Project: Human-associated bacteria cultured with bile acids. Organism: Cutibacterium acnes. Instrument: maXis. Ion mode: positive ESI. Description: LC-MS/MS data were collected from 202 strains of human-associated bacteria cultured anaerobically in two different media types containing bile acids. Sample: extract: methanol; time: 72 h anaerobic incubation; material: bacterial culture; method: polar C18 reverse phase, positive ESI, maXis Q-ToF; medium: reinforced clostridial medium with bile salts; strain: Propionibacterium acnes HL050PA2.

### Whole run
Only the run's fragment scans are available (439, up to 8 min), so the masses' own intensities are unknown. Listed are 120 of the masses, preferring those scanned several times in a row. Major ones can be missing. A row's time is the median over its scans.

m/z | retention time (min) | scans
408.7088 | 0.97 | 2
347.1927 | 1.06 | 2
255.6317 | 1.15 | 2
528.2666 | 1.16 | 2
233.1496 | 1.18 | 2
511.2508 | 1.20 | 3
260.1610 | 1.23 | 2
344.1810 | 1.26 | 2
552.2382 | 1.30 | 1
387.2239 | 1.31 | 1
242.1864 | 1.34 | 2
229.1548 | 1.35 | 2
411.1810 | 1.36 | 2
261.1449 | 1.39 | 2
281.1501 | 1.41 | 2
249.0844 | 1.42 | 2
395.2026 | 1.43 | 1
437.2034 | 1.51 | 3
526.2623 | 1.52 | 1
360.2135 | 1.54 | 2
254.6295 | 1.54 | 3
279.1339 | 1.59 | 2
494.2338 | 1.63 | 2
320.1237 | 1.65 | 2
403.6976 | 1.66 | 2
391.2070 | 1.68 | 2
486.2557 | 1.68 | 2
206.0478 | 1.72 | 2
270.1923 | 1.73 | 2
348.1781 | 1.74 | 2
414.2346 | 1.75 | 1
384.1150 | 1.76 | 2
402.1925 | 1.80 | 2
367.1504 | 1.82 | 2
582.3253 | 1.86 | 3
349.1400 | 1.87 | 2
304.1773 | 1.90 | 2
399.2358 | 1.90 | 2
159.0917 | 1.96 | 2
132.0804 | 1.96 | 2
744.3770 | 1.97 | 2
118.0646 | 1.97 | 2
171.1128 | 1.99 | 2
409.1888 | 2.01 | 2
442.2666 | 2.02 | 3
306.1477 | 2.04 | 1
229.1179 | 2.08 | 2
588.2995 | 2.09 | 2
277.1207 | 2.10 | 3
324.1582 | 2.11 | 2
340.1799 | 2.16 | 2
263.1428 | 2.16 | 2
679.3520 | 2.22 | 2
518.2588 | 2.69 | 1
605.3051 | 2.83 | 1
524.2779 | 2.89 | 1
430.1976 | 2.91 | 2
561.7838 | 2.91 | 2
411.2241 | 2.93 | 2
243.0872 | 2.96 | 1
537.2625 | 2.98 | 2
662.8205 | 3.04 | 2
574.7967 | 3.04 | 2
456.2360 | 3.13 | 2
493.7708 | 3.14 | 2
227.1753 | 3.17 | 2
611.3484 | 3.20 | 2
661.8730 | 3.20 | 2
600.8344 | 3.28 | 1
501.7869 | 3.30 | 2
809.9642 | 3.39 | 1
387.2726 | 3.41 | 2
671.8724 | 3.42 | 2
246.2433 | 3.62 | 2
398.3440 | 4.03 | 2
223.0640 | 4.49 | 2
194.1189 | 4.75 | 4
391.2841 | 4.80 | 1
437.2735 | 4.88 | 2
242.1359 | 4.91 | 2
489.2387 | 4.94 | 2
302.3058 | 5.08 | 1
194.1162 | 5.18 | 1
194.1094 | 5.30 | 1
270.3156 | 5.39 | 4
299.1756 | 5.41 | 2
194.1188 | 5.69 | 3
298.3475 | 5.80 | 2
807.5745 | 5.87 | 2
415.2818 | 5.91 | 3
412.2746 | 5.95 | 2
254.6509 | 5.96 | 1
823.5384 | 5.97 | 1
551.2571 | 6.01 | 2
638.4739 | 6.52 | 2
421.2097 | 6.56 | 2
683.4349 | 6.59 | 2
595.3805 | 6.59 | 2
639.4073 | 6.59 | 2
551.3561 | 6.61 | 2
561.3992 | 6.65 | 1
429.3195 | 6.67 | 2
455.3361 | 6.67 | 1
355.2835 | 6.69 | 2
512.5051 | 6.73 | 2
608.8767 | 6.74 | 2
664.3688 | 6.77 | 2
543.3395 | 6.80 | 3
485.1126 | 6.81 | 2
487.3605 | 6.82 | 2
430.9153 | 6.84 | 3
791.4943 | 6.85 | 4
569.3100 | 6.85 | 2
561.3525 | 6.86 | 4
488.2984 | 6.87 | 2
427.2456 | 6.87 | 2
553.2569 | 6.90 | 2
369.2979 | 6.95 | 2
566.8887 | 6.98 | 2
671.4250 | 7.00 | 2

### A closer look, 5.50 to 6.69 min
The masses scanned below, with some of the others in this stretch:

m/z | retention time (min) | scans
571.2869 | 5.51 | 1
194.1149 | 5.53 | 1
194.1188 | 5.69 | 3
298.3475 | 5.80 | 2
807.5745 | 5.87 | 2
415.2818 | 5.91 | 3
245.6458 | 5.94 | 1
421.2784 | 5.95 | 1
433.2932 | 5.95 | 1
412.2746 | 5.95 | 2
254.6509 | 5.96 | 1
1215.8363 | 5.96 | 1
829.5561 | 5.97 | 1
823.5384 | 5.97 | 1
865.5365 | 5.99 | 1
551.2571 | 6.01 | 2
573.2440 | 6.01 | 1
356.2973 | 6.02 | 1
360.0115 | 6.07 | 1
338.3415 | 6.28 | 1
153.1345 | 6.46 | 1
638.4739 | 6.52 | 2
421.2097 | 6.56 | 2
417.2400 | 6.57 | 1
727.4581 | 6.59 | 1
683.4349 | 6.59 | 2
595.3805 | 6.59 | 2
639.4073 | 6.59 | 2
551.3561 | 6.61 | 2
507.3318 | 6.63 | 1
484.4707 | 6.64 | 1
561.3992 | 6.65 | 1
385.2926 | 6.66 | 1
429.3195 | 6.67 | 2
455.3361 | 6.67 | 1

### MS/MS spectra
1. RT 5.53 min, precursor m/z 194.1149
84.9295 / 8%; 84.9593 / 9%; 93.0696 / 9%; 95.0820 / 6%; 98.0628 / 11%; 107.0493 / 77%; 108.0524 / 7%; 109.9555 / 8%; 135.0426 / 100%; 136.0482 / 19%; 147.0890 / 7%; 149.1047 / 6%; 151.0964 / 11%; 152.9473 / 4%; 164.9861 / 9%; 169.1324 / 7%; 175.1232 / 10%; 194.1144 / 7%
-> Unassigned.

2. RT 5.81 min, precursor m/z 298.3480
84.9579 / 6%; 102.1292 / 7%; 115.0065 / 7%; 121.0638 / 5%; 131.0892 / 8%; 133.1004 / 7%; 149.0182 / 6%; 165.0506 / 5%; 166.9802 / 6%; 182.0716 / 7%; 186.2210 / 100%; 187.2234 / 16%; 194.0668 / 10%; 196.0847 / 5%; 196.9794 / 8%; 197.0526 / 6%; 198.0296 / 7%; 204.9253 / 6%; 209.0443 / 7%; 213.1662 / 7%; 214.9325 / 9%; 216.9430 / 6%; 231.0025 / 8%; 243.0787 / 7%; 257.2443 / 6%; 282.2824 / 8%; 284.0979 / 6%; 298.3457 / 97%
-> Best ion formula, uncertain: C20H44N+.
Assigned peaks: 298.3457 precursor; 186.2210 C12H28N+

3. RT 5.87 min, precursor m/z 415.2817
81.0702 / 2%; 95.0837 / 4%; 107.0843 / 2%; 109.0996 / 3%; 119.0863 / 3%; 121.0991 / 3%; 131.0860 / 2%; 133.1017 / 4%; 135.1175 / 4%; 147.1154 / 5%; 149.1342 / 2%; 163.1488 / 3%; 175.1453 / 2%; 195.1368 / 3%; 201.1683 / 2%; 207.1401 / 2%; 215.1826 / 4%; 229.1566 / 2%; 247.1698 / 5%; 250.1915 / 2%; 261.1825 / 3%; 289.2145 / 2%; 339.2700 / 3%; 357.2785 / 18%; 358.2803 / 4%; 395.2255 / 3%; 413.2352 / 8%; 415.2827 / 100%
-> [M+Na]+ of C24H40O4; probably Deoxycholic acid, CC(CCC(=O)O)C1CCC2C3CCC4CC(O)CCC4(C)C3CC(O)C12C or a near isomer. Class: Steroids and steroid derivatives.
Assigned peaks: 415.2827 precursor; 339.2700 C24H35O+; 261.1825 C15H26NaO2+; 247.1698 C16H23O2+; 229.1566 C14H22NaO+; 195.1368 C12H19O2+; 163.1488 C12H19+; 135.1175 C10H15+; 133.1017 C10H13+; 131.0860 C10H11+; 119.0863 C9H11+; 81.0702 C6H9+
Possible structures for C24H40O4 [M+Na]+ (probability): Deoxycholic acid, CC(CCC(=O)O)C1CCC2C3CCC4CC(O)CCC4(C)C3CC(O)C12C (18%); CC(CCC(=O)O)C1CCC2C3CCC4CC(O)CCC4(C)C3C(O)CC12C (6%); CC(CCC(=O)O)C1CC(O)C2C3CCC4CC(O)CCC4(C)C3CCC12C (6%); Isodeoxycholic acid, CC(CCC(=O)O)C1CCC2C3C(O)CC4CCCCC4(C)C3CC(O)C12C (5%); COC(=O)CC(C)C1CCC2C3C(O)CC4CC(O)CCC4(C)C3CCC12C (4%); none of these (61%)

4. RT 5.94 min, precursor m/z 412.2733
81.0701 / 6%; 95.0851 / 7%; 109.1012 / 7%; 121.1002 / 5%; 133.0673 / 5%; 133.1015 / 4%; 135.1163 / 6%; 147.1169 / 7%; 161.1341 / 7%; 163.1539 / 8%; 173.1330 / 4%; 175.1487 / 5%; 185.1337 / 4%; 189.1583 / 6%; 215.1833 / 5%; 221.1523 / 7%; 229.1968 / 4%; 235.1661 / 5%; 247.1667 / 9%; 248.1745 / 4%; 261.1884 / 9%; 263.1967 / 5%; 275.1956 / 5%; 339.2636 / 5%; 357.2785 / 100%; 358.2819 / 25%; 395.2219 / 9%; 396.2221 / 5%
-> By mass alone: 147.1169 C11H15+, 135.1163 C10H15+, 109.1012 C8H13+, 95.0851 C7H11+, 81.0701 C6H9+.

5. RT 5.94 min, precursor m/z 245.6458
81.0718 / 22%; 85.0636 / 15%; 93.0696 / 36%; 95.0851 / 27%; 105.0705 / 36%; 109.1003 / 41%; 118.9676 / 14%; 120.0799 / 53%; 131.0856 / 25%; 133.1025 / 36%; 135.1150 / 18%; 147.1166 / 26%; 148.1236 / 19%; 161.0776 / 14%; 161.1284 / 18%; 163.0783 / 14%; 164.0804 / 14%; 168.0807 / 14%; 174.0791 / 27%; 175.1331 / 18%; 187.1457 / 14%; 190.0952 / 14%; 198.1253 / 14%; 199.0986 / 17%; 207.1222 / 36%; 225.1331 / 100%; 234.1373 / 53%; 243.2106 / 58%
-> No confident match or formula.

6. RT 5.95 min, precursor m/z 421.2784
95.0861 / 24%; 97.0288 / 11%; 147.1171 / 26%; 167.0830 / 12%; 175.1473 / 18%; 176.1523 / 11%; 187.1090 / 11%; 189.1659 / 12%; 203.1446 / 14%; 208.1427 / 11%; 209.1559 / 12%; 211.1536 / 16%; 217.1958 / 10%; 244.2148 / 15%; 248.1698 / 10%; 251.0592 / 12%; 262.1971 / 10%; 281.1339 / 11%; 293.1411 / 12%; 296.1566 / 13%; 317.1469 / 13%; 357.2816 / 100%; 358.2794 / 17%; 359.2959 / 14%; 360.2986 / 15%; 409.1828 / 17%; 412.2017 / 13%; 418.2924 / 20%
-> By mass alone: 147.1171 C11H15+, 97.0288 C5H5O2+, 95.0861 C7H11+.

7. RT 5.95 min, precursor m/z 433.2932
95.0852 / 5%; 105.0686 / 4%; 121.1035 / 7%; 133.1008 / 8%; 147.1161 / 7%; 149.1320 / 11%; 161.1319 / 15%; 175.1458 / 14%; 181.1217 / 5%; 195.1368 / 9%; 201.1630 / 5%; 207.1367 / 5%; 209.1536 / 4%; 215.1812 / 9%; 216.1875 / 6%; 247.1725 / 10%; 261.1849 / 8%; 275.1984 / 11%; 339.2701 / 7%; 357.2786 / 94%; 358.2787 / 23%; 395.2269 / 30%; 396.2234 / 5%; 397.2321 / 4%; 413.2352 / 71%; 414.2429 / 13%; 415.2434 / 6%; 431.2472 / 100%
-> Ion formula C24H42NaO5+; adduct and structure open. This ion alone may not settle the call. Much of the strong signal is not assigned to this ion.

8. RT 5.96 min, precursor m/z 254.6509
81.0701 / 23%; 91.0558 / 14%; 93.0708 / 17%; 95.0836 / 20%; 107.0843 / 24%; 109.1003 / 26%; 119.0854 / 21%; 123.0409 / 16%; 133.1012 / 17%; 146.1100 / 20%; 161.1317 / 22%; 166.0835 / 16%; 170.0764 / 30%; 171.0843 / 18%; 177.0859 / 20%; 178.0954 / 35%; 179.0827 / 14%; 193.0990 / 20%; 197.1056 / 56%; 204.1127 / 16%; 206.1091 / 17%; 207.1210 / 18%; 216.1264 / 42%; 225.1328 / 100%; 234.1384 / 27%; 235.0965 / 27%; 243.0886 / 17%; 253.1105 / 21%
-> Not annotated.

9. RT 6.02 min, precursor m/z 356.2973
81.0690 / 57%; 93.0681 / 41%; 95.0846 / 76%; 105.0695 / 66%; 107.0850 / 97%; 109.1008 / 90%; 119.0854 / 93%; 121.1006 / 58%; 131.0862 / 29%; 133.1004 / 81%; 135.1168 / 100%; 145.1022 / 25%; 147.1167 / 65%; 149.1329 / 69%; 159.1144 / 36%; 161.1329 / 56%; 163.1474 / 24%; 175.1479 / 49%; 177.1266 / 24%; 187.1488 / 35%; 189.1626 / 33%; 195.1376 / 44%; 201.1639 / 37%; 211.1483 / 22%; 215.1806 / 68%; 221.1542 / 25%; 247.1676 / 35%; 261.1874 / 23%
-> Best ion formula, uncertain: C24H38NO+. This scan alone may not settle the call.
Assigned peaks: 215.1806 C16H23+; 211.1483 C16H19+; 201.1639 C15H21+; 189.1626 C14H21+; 187.1488 C14H19+; 177.1266 C12H17O+; 175.1479 C13H19+; 163.1474 C12H19+; 161.1329 C12H17+; 149.1329 C11H17+; 147.1167 C11H15+; 135.1168 C10H15+; 133.1004 C10H13+; 131.0862 C10H11+; 121.1006 C9H13+; 119.0854 C9H11+; 109.1008 C8H13+; 107.0850 C8H11+; 105.0695 C8H9+; 95.0846 C7H11+; 81.0690 C6H9+

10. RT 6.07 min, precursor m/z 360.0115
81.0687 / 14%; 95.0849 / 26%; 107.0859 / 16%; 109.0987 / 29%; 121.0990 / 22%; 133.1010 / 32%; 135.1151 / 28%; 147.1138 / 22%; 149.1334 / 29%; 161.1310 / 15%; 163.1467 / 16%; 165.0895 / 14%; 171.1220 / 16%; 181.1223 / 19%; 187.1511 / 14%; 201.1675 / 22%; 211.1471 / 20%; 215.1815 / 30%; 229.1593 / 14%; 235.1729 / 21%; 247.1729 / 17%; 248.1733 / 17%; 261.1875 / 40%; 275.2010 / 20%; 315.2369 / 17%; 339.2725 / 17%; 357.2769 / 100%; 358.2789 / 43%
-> By mass alone: 149.1334 C11H17+, 133.1010 C10H13+, 107.0859 C8H11+, 95.0849 C7H11+.

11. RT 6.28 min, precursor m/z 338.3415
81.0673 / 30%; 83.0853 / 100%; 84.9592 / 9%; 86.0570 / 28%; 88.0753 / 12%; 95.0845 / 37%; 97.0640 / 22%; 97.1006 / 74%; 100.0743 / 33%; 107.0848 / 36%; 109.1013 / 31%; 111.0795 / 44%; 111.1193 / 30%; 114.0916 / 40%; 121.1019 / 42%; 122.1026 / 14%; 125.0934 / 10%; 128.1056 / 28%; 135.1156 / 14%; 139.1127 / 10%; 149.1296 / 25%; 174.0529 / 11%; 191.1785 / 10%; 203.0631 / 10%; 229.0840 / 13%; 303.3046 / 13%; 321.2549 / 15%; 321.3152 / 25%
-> Tentatively the lipid FA 22:1 amide (C22H43NO, [M+H]+).
Assigned peaks: 321.3152 C22H41O+; 303.3046 C22H39+; 139.1127 C9H15O+; 121.1019 C9H13+; 114.0916 C6H12NO+; 111.0795 C7H11O+; 109.1013 C8H13+; 107.0848 C8H11+; 97.1006 C7H13+; 97.0640 C6H9O+; 95.0845 C7H11+; 88.0753 C4H10NO+; 83.0853 C6H11+

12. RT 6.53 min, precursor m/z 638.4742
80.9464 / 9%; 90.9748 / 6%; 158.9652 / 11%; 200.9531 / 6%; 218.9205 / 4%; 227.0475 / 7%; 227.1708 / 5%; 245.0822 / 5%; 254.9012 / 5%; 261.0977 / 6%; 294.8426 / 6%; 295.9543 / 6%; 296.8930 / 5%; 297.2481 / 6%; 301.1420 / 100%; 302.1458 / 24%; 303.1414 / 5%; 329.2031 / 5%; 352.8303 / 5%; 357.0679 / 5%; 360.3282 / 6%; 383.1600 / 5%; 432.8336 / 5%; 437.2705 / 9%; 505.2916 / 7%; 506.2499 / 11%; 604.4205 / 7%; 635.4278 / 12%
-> Best ion formula, uncertain: C33H69NO8P+. This scan alone may not settle the call.
Assigned peaks: 227.0475 C10H12O4P+

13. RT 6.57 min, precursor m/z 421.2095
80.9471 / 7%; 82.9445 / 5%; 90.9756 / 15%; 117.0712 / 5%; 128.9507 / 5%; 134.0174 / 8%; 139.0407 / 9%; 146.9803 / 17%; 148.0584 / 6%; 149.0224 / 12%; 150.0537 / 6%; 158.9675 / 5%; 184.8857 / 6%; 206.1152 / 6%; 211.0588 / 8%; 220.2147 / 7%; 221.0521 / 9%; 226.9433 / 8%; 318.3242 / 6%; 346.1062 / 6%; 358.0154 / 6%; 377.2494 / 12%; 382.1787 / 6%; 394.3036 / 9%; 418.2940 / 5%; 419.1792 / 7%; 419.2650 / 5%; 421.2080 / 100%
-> Best ion formula, uncertain: C23H30N2NaO4+. This scan alone may not settle the call.

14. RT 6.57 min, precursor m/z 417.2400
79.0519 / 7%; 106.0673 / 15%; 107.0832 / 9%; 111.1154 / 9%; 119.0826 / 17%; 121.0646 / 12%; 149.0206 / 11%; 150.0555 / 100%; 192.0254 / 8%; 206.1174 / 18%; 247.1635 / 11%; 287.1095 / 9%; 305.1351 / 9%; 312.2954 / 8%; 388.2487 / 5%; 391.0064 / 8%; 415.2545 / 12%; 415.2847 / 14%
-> Best ion formula, uncertain: C23H33N2O5+. This scan alone may not settle the call.
Assigned peaks: 206.1174 C12H16NO2+; 150.0555 C8H8NO2+; 121.0646 C8H9O+

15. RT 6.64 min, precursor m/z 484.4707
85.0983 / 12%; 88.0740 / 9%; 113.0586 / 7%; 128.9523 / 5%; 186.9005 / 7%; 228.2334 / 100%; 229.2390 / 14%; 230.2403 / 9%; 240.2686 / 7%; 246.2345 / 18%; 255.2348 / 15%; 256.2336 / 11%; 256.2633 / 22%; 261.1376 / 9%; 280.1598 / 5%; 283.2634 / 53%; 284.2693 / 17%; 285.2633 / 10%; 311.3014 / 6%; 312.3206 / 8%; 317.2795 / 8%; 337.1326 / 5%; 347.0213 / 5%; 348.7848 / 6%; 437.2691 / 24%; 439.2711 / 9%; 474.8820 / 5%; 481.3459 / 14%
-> Ion formula C30H62NO3+; adduct and structure open. This scan alone may not settle the call.
Assigned peaks: 283.2634 C18H35O2+; 256.2633 C16H34NO+; 246.2345 C18H30+•; 240.2686 C16H34N+; 228.2334 C14H30NO+

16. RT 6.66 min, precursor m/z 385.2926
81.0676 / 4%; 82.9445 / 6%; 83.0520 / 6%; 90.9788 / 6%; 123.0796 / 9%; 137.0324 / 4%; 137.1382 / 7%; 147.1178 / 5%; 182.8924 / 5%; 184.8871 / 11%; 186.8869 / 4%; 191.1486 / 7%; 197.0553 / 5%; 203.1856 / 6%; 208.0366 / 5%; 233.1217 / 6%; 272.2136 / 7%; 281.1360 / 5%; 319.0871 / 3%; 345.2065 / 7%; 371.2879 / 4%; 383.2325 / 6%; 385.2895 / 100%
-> Reads as siloxane background ion. This scan alone may not settle the call.

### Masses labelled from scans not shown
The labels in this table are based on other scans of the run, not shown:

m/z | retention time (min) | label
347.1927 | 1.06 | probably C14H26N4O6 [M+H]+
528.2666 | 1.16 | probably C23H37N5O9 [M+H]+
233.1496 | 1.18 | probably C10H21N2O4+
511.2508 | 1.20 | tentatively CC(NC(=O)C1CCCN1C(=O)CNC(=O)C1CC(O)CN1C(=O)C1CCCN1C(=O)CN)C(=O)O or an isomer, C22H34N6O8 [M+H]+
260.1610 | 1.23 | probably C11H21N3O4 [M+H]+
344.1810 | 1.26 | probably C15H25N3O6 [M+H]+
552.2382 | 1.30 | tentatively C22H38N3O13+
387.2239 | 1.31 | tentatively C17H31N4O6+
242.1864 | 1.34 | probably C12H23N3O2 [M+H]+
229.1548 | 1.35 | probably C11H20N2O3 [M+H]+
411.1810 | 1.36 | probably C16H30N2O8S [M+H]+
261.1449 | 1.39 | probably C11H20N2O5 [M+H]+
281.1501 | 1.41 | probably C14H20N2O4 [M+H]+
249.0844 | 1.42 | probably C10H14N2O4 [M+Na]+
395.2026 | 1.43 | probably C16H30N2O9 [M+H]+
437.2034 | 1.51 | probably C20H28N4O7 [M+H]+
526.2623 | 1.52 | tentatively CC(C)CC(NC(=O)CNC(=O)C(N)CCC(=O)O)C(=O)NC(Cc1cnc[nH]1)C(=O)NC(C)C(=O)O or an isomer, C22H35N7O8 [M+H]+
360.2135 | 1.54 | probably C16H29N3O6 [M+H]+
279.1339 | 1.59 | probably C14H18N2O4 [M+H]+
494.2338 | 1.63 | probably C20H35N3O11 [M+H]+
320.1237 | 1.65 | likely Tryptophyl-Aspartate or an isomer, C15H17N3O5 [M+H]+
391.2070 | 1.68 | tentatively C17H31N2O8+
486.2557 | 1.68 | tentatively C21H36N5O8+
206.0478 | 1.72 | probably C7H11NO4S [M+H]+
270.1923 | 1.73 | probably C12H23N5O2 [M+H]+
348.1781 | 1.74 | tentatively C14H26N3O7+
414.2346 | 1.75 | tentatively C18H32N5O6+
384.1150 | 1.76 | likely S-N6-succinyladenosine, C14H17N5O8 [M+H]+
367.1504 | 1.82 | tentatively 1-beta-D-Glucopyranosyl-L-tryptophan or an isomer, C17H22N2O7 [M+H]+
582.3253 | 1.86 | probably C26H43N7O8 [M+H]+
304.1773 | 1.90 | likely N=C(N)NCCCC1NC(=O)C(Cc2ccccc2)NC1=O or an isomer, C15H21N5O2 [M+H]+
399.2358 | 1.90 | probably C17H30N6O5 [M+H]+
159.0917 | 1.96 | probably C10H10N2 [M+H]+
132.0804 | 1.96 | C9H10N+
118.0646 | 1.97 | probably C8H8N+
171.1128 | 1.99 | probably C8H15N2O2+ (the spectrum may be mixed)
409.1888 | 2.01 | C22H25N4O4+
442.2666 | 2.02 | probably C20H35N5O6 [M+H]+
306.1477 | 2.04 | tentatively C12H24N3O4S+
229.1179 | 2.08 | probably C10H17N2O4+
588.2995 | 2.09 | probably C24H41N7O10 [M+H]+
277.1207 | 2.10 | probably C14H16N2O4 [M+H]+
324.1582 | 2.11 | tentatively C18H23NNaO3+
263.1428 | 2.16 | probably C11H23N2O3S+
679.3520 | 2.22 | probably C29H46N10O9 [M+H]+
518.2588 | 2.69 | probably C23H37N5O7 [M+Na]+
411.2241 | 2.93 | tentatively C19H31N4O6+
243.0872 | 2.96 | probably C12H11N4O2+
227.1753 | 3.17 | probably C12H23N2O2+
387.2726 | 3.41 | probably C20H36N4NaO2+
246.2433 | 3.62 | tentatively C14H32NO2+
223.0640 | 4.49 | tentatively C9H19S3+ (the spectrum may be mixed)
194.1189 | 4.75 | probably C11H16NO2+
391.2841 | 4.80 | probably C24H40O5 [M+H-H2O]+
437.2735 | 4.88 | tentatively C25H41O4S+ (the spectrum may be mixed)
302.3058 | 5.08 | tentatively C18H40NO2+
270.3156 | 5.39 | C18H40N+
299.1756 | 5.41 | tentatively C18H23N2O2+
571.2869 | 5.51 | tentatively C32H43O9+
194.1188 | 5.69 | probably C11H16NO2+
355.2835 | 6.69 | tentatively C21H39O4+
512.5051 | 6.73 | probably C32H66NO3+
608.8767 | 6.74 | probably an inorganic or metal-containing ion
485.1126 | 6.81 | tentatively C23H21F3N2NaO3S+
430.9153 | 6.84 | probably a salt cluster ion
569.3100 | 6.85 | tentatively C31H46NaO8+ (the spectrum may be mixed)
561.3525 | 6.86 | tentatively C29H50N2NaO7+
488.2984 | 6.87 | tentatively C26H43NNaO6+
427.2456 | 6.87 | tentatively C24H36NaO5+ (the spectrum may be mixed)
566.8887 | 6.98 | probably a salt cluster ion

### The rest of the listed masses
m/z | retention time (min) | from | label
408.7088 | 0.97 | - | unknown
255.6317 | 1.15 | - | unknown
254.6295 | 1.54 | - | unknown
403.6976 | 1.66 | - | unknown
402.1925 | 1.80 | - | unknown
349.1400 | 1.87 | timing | probably [M+H-H2O]+ of the molecule that gives 367.1504 (tentatively 1-beta-D-Glucopyranosyl-L-tryptophan or an isomer)
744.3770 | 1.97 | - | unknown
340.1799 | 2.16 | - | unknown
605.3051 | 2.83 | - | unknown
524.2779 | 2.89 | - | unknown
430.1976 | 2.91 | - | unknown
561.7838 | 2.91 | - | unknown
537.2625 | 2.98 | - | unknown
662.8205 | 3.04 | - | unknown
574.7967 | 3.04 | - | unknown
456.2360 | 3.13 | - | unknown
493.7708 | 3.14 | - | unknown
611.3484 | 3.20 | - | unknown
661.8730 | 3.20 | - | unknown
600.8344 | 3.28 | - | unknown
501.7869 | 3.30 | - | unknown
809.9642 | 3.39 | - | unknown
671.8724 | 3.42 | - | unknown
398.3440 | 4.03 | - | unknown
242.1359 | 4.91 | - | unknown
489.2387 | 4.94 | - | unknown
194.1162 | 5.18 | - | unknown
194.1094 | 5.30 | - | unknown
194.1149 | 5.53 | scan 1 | unknown
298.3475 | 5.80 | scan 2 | tentatively C20H44N+
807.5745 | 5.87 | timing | probably [2M+Na]+ of the molecule that gives 415.2818 (likely Deoxycholic acid or an isomer)
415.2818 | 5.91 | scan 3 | likely Deoxycholic acid or an isomer, C24H40O4 [M+Na]+
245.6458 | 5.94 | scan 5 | unknown
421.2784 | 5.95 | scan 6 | unknown
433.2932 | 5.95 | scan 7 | probably C24H42NaO5+ (the spectrum may be mixed)
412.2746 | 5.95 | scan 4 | unknown
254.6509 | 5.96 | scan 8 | unknown
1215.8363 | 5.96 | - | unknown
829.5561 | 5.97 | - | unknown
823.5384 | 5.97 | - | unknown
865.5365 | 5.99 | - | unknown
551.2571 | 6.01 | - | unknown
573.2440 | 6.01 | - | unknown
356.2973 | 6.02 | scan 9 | tentatively C24H38NO+
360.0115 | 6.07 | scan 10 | unknown
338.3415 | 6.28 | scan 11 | tentatively FA 22:1 amide, C22H43NO [M+H]+, usually a lab contaminant
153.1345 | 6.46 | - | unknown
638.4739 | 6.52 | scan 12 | tentatively C33H69NO8P+
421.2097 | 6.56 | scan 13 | tentatively C23H30N2NaO4+
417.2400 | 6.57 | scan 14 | tentatively C23H33N2O5+
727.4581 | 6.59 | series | likely a PEG-type polymer or detergent, one of a series with steps of C2H4O
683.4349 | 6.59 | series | likely a PEG-type polymer or detergent, one of a series with steps of C2H4O
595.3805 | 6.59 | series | likely a PEG-type polymer or detergent, one of a series with steps of C2H4O
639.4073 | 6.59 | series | likely a PEG-type polymer or detergent, one of a series with steps of C2H4O
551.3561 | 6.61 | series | likely a PEG-type polymer or detergent, one of a series with steps of C2H4O
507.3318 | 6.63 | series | likely a PEG-type polymer or detergent, one of a series with steps of C2H4O
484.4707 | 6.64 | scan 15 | probably C30H62NO3+
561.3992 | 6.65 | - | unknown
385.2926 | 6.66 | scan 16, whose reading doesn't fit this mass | unknown
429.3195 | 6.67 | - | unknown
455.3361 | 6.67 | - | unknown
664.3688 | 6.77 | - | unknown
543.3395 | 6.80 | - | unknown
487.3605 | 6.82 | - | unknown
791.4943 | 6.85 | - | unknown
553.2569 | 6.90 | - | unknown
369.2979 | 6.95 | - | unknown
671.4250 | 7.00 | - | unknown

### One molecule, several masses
- At 1.82 min, 2 masses probably come from one molecule, tentatively 1-beta-D-Glucopyranosyl-L-tryptophan or an isomer (C17H22N2O7): 367.1504 [M+H]+ and 349.1400 [M+H-H2O]+.
- At 5.91 min, 2 masses probably come from one molecule, likely Deoxycholic acid or an isomer (C24H40O4): 415.2818 [M+Na]+ and 807.5745 [2M+Na]+.